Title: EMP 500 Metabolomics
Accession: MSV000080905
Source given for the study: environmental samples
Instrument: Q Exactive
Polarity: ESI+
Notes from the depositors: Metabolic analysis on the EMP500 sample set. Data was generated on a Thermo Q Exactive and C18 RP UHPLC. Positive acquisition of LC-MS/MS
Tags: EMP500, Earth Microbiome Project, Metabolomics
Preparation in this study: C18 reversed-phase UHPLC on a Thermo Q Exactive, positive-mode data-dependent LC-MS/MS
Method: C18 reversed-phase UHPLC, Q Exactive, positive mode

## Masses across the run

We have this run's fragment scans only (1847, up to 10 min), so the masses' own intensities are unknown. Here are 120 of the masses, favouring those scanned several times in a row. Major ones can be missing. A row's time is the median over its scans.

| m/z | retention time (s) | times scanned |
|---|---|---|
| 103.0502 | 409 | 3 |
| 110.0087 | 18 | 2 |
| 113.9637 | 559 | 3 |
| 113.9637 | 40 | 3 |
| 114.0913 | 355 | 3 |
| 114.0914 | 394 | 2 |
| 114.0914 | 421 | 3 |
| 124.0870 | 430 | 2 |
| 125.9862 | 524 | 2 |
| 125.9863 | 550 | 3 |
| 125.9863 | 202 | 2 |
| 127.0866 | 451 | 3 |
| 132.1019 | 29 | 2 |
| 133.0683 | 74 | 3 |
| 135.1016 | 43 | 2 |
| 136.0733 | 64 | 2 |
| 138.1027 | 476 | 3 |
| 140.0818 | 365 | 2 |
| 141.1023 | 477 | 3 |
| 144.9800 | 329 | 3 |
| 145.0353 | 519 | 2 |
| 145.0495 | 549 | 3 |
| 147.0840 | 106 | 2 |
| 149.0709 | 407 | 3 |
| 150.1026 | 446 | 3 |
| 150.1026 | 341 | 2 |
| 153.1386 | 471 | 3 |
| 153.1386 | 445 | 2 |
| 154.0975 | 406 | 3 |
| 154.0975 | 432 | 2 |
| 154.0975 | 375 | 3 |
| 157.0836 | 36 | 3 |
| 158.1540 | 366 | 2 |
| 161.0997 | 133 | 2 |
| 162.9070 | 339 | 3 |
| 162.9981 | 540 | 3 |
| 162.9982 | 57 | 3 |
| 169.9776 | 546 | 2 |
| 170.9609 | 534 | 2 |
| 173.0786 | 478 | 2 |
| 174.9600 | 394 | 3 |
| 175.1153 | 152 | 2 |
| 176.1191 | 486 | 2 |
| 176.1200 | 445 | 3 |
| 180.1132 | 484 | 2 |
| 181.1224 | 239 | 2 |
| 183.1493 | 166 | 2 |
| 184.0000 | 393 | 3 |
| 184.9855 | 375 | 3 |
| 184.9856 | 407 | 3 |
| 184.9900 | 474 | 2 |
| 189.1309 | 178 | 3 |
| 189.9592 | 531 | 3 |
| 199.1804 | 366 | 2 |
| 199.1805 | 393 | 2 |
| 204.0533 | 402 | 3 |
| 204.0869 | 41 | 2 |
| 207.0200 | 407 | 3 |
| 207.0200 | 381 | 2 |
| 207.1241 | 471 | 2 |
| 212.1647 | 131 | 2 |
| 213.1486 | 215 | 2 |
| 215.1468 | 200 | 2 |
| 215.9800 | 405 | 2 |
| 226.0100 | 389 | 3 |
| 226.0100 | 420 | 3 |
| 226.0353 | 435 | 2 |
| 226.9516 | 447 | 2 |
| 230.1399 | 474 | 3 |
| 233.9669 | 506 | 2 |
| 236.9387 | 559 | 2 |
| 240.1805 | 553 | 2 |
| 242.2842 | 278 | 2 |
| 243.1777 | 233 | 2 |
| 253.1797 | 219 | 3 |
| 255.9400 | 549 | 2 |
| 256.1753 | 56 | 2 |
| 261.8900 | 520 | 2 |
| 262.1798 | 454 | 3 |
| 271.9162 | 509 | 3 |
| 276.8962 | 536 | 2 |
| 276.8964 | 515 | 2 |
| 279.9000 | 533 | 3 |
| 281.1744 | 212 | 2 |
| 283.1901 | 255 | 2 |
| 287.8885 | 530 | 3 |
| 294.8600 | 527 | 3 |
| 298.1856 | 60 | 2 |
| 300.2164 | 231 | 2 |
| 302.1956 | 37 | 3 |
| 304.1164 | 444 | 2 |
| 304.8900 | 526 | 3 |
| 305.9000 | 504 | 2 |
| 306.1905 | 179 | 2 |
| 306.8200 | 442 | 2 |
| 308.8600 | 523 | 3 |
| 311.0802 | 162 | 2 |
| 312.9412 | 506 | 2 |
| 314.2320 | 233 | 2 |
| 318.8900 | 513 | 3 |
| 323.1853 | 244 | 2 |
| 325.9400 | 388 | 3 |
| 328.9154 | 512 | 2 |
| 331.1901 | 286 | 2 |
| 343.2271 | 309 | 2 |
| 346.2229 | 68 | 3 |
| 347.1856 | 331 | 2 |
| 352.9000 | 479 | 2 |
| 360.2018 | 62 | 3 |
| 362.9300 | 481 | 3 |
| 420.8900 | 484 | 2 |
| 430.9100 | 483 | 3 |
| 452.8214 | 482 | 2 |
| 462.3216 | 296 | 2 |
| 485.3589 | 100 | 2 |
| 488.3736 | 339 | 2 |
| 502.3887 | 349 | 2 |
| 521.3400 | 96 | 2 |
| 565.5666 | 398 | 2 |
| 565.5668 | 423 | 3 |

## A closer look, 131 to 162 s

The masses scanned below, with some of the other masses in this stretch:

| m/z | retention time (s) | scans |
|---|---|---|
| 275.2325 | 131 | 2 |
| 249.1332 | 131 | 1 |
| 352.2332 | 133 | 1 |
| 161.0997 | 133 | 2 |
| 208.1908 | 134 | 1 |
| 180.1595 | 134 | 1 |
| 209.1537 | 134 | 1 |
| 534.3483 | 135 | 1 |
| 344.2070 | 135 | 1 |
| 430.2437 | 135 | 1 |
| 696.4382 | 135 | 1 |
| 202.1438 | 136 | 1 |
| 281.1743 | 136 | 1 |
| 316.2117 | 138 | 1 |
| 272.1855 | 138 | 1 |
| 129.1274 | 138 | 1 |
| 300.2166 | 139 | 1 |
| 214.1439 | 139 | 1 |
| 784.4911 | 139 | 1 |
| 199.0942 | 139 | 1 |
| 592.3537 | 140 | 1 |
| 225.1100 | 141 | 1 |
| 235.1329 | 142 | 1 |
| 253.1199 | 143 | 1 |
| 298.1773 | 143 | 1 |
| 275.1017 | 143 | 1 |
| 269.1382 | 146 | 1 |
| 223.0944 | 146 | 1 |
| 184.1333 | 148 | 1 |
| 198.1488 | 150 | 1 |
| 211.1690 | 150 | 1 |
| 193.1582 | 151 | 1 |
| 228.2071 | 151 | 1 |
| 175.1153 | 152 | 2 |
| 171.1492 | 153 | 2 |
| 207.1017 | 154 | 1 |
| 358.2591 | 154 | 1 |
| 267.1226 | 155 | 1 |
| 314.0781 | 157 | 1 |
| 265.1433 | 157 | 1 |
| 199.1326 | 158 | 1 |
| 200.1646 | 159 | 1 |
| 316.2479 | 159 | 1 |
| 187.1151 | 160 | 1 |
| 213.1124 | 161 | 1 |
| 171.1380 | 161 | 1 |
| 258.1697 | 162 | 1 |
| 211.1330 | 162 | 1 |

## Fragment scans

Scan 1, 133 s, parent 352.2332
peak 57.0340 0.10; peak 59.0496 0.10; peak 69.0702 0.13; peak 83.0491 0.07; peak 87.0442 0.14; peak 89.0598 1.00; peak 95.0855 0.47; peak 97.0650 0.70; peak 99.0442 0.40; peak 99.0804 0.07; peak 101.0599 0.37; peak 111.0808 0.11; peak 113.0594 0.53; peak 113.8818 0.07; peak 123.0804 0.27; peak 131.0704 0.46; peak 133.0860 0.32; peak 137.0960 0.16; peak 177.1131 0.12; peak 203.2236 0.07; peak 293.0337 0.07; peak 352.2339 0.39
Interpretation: Ion C16H34NO7+, likely [M+NH4]+ of C16H30O7; structure open.
Fragment ions: 352.2339 precursor | 177.1131 C8H17O4+ | 137.0960 C9H13O+ | 133.0860 C6H13O3+ | 131.0704 C6H11O3+ | 123.0804 C8H11O+ | 113.0594 C6H9O2+ | 111.0808 C7H11O+ | 101.0599 C5H9O2+ | 99.0804 C6H11O+ | 99.0442 C5H7O2+ | 97.0650 C6H9O+ | 95.0855 C7H11+ | 89.0598 C4H9O2+ | 87.0442 C4H7O2+ | 83.0491 C5H7O+ | 69.0702 C5H9+ | 59.0496 C3H7O+ | 57.0340 C3H5O+

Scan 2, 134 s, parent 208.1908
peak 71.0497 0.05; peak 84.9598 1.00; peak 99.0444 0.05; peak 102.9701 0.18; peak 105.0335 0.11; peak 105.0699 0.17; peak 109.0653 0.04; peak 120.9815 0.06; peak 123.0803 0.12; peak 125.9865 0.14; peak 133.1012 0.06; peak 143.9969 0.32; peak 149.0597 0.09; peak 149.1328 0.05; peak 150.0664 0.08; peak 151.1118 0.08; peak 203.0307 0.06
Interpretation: Ion formula probably C10H26NO3+. This spectrum alone may not be enough to confirm it. Some main peaks are unassigned, so the spectrum may be mixed.

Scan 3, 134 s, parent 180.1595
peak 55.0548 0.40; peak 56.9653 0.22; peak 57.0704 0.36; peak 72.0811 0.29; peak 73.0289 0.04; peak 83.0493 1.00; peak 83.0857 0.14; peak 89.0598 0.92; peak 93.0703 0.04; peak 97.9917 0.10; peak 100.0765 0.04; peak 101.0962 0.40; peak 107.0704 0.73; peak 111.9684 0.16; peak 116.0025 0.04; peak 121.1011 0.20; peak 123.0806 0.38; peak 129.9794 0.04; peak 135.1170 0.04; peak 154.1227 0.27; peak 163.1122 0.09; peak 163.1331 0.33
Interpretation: The ion is C8H22NO3+.
Fragment ions: 163.1331 C8H19O3+ (loss of NH3) | 107.0704 C4H11O3+ (loss of C4H11N) | 101.0962 C6H13O+ | 100.0765 C5H10NO+ | 93.0703 C7H9+ | 89.0598 C4H9O2+ | 83.0857 C6H11+ | 83.0493 C5H7O+ | 73.0289 C3H5O2+ | 72.0811 C4H10N+ | 57.0704 C4H9+ | 55.0548 C4H7+

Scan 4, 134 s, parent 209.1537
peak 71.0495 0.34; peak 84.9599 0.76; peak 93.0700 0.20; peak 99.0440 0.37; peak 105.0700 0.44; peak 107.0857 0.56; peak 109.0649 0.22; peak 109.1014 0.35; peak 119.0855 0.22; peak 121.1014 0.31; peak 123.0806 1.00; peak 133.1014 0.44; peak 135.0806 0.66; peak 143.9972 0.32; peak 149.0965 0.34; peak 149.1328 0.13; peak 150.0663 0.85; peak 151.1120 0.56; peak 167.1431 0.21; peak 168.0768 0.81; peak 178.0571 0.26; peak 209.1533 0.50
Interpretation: Ion C13H21O2+, likely [M+H]+ of C13H20O2; structure open.
Fragment ions: 209.1533 precursor | 167.1431 C11H19O+ (loss of C2H2O) | 151.1120 C10H15O+ (loss of C3H6O) | 149.1328 C11H17+ (loss of C2H4O2) | 149.0965 C10H13O+ (loss of C3H8O) | 135.0806 C9H11O+ (loss of C4H10O) | 133.1014 C10H13+ (loss of C3H8O2) | 123.0806 C8H11O+ (loss of C5H10O) | 121.1014 C9H13+ (loss of C4H8O2) | 119.0855 C9H11+ (loss of C4H10O2) | 109.1014 C8H13+ | 109.0649 C7H9O+ | 107.0857 C8H11+ | 105.0700 C8H9+ | 99.0440 C5H7O2+ | 93.0700 C7H9+ | 71.0495 C4H7O+
Candidates for C13H20O2 [M+H]+, with the chance of each: 12% CC(=O)C=CC12OC1(C)CCCC2(C)C | 9% hydroxy-beta-ionone, CC(=O)C=CC1=C(C)CC(O)CC1(C)C | 79% other

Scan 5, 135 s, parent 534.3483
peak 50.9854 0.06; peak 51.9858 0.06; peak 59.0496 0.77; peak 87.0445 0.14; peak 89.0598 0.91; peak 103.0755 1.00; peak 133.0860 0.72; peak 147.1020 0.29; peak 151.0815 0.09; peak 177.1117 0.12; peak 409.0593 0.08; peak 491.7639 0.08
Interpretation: Likely COCCOCCOCCOCCOCCOCCOCCOCCOCCOCCOCCO (C23H48O12, [M+NH4]+). Likely class: Organooxygen compounds.
Fragment ions: 177.1117 C8H17O4+ | 147.1020 C7H15O3+ (*CCOCCOCCOC) | 133.0860 C6H13O3+ | 103.0755 C5H11O2+ (*CCOCCOC) | 89.0598 C4H9O2+ | 87.0445 C4H7O2+ | 59.0496 C3H7O+
Candidates for C23H48O12 [M+NH4]+, with the chance of each: 72% COCCOCCOCCOCCOCCOCCOCCOCCOCCOCCOCCO | 28% other

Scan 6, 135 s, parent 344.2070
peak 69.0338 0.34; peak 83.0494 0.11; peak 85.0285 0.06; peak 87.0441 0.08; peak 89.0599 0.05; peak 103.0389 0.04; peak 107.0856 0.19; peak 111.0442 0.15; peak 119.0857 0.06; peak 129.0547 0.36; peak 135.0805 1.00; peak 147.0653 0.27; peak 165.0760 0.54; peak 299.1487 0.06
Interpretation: Ion formula probably C17H30NO6+.
Fragment ions: 299.1487 C15H23O6+ (loss of C2H7N) | 165.0760 C6H13O5+ | 147.0653 C6H11O4+ | 135.0805 C9H11O+ | 129.0547 C6H9O3+ | 119.0857 C9H11+ | 111.0442 C6H7O2+ | 107.0856 C8H11+ | 103.0389 C4H7O3+ | 89.0599 C4H9O2+ | 87.0441 C4H7O2+ | 85.0285 C4H5O2+ | 83.0494 C5H7O+ | 69.0338 C4H5O+

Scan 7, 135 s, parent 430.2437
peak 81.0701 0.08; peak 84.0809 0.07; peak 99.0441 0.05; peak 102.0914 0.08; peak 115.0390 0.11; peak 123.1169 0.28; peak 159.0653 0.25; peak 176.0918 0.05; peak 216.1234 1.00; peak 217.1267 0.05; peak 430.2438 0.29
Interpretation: Likely COC(=O)CCC(=O)OCCN1C(C)(C)CC(OC(=O)CCC(=O)OC)CC1(C)C (C21H35NO8, [M+H]+). Likely class: Carboxylic acids and derivatives.
Fragment ions: 430.2438 precursor | 216.1234 C10H18NO4+ | 176.0918 C7H14NO4+ | 159.0653 C7H11O4+ (*CCOC(=O)CCC(=O)OC) | 123.1169 C9H15+ | 115.0390 C5H7O3+ (*C(=O)CCC(=O)OC) | 102.0914 C5H12NO+ | 99.0441 C5H7O2+ | 84.0809 C5H10N+ tetrahydropyridinium (piperidine type) | 81.0701 C6H9+
Candidates for C21H35NO8 [M+H]+, with the chance of each: 78% COC(=O)CCC(=O)OCCN1C(C)(C)CC(OC(=O)CCC(=O)OC)CC1(C)C | 22% other

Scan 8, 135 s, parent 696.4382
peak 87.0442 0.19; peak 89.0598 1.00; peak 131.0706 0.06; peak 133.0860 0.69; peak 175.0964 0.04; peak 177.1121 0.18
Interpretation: Likely HO-PEG15-OH, OCCOCCOCCOCCOCCOCCOCCOCCOCCOCCOCCOCCOCCOCCOCCO (C30H62O16, [M+NH4]+). Likely class: Organooxygen compounds.
Fragment ions: 177.1121 C8H17O4+ (*CCOCCOCCOCCO) | 175.0964 C8H15O4+ | 133.0860 C6H13O3+ (*CCOCCOCCO) | 131.0706 C6H11O3+ | 89.0598 C4H9O2+ (*CCOCCO) | 87.0442 C4H7O2+
Candidates for C30H62O16 [M+NH4]+, with the chance of each: 89% HO-PEG15-OH, OCCOCCOCCOCCOCCOCCOCCOCCOCCOCCOCCOCCOCCOCCOCCO | 11% other

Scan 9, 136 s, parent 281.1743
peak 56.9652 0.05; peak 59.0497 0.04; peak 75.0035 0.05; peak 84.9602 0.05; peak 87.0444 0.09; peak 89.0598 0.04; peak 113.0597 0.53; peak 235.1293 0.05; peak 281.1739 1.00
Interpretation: Ion formula probably C16H25O4+.
Fragment ions: 281.1739 precursor | 113.0597 C6H9O2+ | 87.0444 C4H7O2+ | 59.0497 C3H7O+
Candidates for C16H24O4 [M+H]+, with the chance of each: 10% 2-propan-2-yloxyethyl 4-(2-methylphenoxy)butanoate, Cc1ccccc1OCCCC(=O)OCCOC(C)C | 90% other

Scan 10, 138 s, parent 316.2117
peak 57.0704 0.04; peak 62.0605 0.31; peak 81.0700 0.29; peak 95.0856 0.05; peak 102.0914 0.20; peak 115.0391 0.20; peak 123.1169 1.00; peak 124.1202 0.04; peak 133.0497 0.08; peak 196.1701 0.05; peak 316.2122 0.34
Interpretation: Ion C16H30NO5+, likely [M+H]+ of C16H29NO5; structure open. Likely class: Fatty Acyls.
Fragment ions: 316.2122 precursor | 196.1701 C12H22NO+ | 133.0497 C5H9O4+ | 123.1169 C9H15+ | 115.0391 C5H7O3+ | 102.0914 C5H12NO+ | 95.0856 C7H11+ | 81.0700 C6H9+ | 62.0605 C2H8NO+ | 57.0704 C4H9+
Candidates for C16H29NO5 [M+H]+, with the chance of each: 16% COC(=O)CCC(=O)OC1CC(C)(C)N(CCO)C(C)(C)C1 (in silico) | 6% COC(=O)CCC(=O)OCCN1C(C)(C)CC(O)CC1(C)C | 78% other

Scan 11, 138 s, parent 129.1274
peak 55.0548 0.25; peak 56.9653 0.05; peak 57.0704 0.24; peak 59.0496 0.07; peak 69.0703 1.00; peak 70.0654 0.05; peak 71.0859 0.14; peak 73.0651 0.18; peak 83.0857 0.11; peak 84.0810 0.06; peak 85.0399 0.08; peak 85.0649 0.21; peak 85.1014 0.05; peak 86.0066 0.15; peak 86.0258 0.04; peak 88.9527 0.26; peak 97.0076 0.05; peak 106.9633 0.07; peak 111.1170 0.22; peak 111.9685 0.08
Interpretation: Ion C8H17O+, likely [M+H]+ of C8H16O; structure open.
Fragment ions: 111.1170 C8H15+ (loss of H2O) | 85.1014 C6H13+ (loss of C2H4O) | 85.0649 C5H9O+ (loss of C3H8) | 83.0857 C6H11+ (loss of C2H6O) | 73.0651 C4H9O+ (loss of C4H8) | 71.0859 C5H11+ (loss of C3H6O) | 69.0703 C5H9+ (loss of C3H8O) | 59.0496 C3H7O+ (loss of C5H10) | 57.0704 C4H9+ (loss of C4H8O) | 55.0548 C4H7+ (loss of C4H10O)

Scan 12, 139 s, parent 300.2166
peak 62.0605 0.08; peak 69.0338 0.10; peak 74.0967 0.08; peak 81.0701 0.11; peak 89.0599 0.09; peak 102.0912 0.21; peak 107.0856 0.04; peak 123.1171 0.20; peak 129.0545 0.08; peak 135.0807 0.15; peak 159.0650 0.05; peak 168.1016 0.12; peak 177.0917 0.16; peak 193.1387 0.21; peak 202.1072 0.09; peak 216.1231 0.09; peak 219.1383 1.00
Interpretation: Ion formula probably C16H30NO4+.
Fragment ions: 219.1383 C14H19O2+ | 216.1231 C10H18NO4+ (loss of C6H12) | 202.1072 C9H16NO4+ (loss of C7H14) | 168.1016 C9H14NO2+ | 159.0650 C7H11O4+ | 135.0807 C9H11O+ | 129.0545 C6H9O3+ | 123.1171 C9H15+ | 107.0856 C8H11+ | 102.0912 C5H12NO+ | 81.0701 C6H9+ | 74.0967 C4H12N+ | 69.0338 C4H5O+ | 62.0605 C2H8NO+

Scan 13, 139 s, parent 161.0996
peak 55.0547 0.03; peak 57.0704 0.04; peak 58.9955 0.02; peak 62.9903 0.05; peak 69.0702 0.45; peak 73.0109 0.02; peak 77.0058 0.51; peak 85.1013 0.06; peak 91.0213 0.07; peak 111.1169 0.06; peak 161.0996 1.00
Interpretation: Ion C8H17OS+, likely [M+H]+ of C8H16OS; structure open.
Fragment ions: 161.0996 precursor | 111.1169 C8H15+ (loss of H2OS) | 91.0213 C3H7OS+ (loss of C5H10) | 85.1013 C6H13+ (loss of C2H4OS) | 77.0058 C2H5OS+ (loss of C6H12) | 73.0109 C3H5S+ (loss of C5H12O) | 69.0702 C5H9+ (loss of C3H8OS) | 62.9903 CH3OS+ (loss of C7H14) | 58.9955 C2H3S+ | 57.0704 C4H9+ | 55.0547 C4H7+
Candidates for C8H16OS [M+H]+, with the chance of each: 22% 1-sulfinyloctane, CCCCCCCC=S=O | 4% 3-butyl-1-oxido-2,3,4,5-tetrahydrothiophen-1-ium, CCCCC1CC[S+]([O-])C1 | 4% 2,4,6-trimethylthiane 1-oxide, CC1CC(C)S(=O)C(C)C1 | 70% other

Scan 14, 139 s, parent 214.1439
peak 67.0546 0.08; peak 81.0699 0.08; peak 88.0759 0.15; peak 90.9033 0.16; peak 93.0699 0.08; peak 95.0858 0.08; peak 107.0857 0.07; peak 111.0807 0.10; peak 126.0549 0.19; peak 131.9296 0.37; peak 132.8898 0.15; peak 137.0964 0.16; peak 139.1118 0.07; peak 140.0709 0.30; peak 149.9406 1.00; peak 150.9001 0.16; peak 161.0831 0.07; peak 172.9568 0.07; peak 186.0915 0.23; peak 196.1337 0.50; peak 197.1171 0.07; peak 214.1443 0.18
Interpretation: The ion is C11H20NO3+.

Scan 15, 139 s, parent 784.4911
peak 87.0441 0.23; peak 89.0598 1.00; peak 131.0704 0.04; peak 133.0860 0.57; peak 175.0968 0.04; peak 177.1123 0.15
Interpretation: Likely HO-PEG17-OH, OCCOCCOCCOCCOCCOCCOCCOCCOCCOCCOCCOCCOCCOCCOCCOCCOCCO (C34H70O18, [M+NH4]+). Likely class: Organooxygen compounds.
Fragment ions: 177.1123 C8H17O4+ (*CCOCCOCCOCCO) | 175.0968 C8H15O4+ | 133.0860 C6H13O3+ (*CCOCCOCCO) | 131.0704 C6H11O3+ | 89.0598 C4H9O2+ (*CCOCCO) | 87.0441 C4H7O2+
Candidates for C34H70O18 [M+NH4]+, with the chance of each: 87% HO-PEG17-OH, OCCOCCOCCOCCOCCOCCOCCOCCOCCOCCOCCOCCOCCOCCOCCOCCOCCO | 13% other

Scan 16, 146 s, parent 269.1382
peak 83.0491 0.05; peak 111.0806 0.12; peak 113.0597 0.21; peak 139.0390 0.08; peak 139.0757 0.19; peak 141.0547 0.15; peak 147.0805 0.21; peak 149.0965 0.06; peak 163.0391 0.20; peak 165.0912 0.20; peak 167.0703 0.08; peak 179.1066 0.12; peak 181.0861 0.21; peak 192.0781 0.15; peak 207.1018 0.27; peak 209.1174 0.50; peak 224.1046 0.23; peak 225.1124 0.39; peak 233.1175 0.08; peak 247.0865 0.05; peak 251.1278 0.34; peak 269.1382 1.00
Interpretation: The ion is C14H21O5+.
Fragment ions: 269.1382 precursor | 251.1278 C14H19O4+ (loss of H2O) | 233.1175 C14H17O3+ (loss of 2 H2O) | 225.1124 C12H17O4+ (loss of C2H4O) | 224.1046 C12H16O4+• | 209.1174 C12H17O3+ (loss of C2H4O2) | 207.1018 C12H15O3+ (loss of C2H6O2) | 192.0781 C11H12O3+• | 181.0861 C10H13O3+ (loss of C4H8O2) | 179.1066 C11H15O2+ (loss of C3H6O3) | 167.0703 C9H11O3+ | 165.0912 C10H13O2+ | 149.0965 C10H13O+ | 147.0805 C10H11O+ | 141.0547 C7H9O3+ | 139.0757 C8H11O2+ | 139.0390 C7H7O3+ | 113.0597 C6H9O2+ | 111.0806 C7H11O+ | 83.0491 C5H7O+

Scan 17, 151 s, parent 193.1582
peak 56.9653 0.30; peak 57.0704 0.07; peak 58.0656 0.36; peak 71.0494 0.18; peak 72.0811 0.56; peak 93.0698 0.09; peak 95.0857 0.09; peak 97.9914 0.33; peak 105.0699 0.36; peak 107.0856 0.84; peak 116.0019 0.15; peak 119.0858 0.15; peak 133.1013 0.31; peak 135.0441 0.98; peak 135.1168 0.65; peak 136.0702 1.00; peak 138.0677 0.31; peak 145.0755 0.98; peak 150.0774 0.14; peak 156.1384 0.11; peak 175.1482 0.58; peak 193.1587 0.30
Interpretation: Ion formula probably C13H21O+. Some main peaks are unassigned, so the spectrum may be mixed.

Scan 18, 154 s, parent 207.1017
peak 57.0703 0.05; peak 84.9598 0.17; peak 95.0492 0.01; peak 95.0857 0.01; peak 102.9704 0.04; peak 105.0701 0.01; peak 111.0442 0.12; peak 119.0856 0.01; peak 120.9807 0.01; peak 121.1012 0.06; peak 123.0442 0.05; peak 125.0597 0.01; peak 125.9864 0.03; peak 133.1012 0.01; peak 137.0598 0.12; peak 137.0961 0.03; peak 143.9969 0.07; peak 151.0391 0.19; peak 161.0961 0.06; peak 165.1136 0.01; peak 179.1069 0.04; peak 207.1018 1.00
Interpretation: The ion is C12H15O3+.
Fragment ions: 207.1018 precursor | 179.1069 C11H15O2+ (loss of CO) | 161.0961 C11H13O+ (loss of CH2O2) | 151.0391 C8H7O3+ (loss of C4H8) | 137.0961 C9H13O+ (loss of C3H2O2) | 137.0598 C8H9O2+ (loss of C4H6O) | 133.1012 C10H13+ (loss of C2H2O3) | 125.0597 C7H9O2+ (loss of C5H6O) | 123.0442 C7H7O2+ (loss of C5H8O) | 121.1012 C9H13+ (loss of C3H2O3) | 119.0856 C9H11+ (loss of C3H4O3) | 111.0442 C6H7O2+ (loss of C6H8O) | 105.0701 C8H9+ | 95.0857 C7H11+ | 95.0492 C6H7O+ | 57.0703 C4H9+

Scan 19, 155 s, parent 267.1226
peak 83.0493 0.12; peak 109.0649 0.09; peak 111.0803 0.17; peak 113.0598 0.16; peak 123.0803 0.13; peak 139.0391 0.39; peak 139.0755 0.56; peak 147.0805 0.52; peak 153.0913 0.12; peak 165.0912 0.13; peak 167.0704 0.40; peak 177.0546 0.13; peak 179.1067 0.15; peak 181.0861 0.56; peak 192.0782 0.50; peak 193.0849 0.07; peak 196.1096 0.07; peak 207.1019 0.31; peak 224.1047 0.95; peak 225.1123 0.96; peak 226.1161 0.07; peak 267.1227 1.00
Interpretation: Ion C14H19O5+, likely [M+H]+ of C14H18O5; structure open.
Fragment ions: 267.1227 precursor | 225.1123 C12H17O4+ (loss of C2H2O) | 224.1047 C12H16O4+• | 207.1019 C12H15O3+ (loss of C2H4O2) | 192.0782 C11H12O3+• | 181.0861 C10H13O3+ (loss of C4H6O2) | 179.1067 C11H15O2+ (loss of C3H4O3) | 177.0546 C10H9O3+ (loss of C4H10O2) | 167.0704 C9H11O3+ | 165.0912 C10H13O2+ | 153.0913 C9H13O2+ | 147.0805 C10H11O+ | 139.0755 C8H11O2+ | 139.0391 C7H7O3+ | 123.0803 C8H11O+ | 113.0598 C6H9O2+ | 111.0803 C7H11O+ | 109.0649 C7H9O+ | 83.0493 C5H7O+

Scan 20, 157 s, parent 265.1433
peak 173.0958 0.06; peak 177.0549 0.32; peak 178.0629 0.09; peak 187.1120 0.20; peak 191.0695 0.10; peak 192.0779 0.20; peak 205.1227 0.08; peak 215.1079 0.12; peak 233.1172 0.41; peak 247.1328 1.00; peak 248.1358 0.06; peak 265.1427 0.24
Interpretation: The ion is C15H21O4+.
Fragment ions: 265.1427 precursor | 247.1328 C15H19O3+ (loss of H2O) | 233.1172 C14H17O3+ (loss of CH4O) | 215.1079 C14H15O2+ | 205.1227 C13H17O2+ (loss of C2H4O2) | 192.0779 C11H12O3+• | 191.0695 C11H11O3+ (loss of C4H10O) | 187.1120 C13H15O+ (loss of C2H6O3) | 177.0549 C10H9O3+ (loss of C5H12O) | 173.0958 C12H13O+ (loss of C3H8O3)

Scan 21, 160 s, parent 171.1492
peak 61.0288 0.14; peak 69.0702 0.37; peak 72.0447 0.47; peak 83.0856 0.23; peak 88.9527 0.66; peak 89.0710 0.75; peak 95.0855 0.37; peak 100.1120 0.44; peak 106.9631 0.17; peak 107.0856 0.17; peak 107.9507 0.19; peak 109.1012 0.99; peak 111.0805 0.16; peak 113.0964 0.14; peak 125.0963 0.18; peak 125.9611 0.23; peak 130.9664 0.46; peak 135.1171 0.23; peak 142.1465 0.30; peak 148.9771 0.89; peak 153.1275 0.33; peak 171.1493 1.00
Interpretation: Ion C9H19N2O+, likely [M+H]+ of C9H18N2O; structure open. This scan alone may not settle the call.
Fragment ions: 171.1493 precursor | 125.0963 C8H13O+ (loss of CH6N2) | 113.0964 C7H13O+ (loss of C2H6N2) | 111.0805 C7H11O+ (loss of C2H8N2) | 109.1012 C8H13+ (loss of CH6N2O) | 107.0856 C8H11+ | 100.1120 C6H14N+ (loss of C3H5NO) | 95.0855 C7H11+ (loss of C2H8N2O) | 89.0710 C3H9N2O+ (loss of C6H10) | 83.0856 C6H11+ (loss of C3H8N2O) | 72.0447 C3H6NO+ (loss of C6H13N) | 69.0702 C5H9+

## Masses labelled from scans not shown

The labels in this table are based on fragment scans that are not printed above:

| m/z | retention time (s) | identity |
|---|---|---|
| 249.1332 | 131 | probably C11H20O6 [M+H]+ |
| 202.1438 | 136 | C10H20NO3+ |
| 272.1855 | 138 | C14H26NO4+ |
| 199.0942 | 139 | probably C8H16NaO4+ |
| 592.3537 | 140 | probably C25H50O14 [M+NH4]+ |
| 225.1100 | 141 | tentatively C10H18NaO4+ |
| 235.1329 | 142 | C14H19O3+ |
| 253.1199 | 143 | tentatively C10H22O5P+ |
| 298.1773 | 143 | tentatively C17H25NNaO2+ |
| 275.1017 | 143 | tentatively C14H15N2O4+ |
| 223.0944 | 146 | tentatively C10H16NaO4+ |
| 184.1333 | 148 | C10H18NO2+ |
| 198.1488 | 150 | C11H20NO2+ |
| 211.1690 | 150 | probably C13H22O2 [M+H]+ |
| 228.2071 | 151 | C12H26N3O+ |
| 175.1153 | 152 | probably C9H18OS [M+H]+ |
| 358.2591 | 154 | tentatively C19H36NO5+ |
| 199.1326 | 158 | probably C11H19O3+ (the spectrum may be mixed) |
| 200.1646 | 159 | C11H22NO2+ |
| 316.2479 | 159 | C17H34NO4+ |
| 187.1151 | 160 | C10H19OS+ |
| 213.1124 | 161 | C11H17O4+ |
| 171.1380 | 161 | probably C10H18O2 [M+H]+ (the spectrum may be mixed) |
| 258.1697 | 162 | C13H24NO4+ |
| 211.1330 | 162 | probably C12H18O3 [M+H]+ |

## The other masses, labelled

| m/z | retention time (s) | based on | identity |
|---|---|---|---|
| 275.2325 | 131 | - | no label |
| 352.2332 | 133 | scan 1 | probably C16H30O7 [M+NH4]+ |
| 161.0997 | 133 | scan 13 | probably C8H16OS [M+H]+ |
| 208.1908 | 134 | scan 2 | tentatively C10H26NO3+ (the spectrum may be mixed) |
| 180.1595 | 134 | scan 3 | C8H22NO3+ |
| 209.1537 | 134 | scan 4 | probably C13H20O2 [M+H]+ |
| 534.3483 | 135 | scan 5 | likely COCCOCCOCCOCCOCCOCCOCCOCCOCCOCCOCCO, C23H48O12 [M+NH4]+, usually a lab contaminant |
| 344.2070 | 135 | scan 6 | tentatively C17H30NO6+ |
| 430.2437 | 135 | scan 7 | likely COC(=O)CCC(=O)OCCN1C(C)(C)CC(OC(=O)CCC(=O)OC)CC1(C)C, C21H35NO8 [M+H]+, usually a lab contaminant |
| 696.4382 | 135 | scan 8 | likely HO-PEG15-OH, C30H62O16 [M+NH4]+, usually a lab contaminant |
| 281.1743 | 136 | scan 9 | tentatively C16H25O4+ |
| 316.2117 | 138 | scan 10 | probably C16H29NO5 [M+H]+ |
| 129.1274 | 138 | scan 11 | probably C8H16O [M+H]+ |
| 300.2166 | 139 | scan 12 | tentatively C16H30NO4+ |
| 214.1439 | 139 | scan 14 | probably C11H20NO3+ |
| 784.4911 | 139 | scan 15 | likely HO-PEG17-OH, C34H70O18 [M+NH4]+, usually a lab contaminant |
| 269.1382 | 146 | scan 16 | C14H21O5+ |
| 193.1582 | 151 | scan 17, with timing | probably [M+H-H2O]+ of the molecule that gives 211.1690 (C13H22O2) |
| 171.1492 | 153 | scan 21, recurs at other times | probably C9H18N2O [M+H]+ (perhaps background, or a peak's tail) |
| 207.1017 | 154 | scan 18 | C12H15O3+ |
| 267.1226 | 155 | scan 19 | probably C14H18O5 [M+H]+ |
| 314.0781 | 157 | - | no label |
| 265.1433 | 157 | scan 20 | C15H21O4+ |

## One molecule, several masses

- At 150 s, 2 masses probably come from one molecule, C13H22O2: 211.1690 [M+H]+ and 193.1582 [M+H-H2O]+.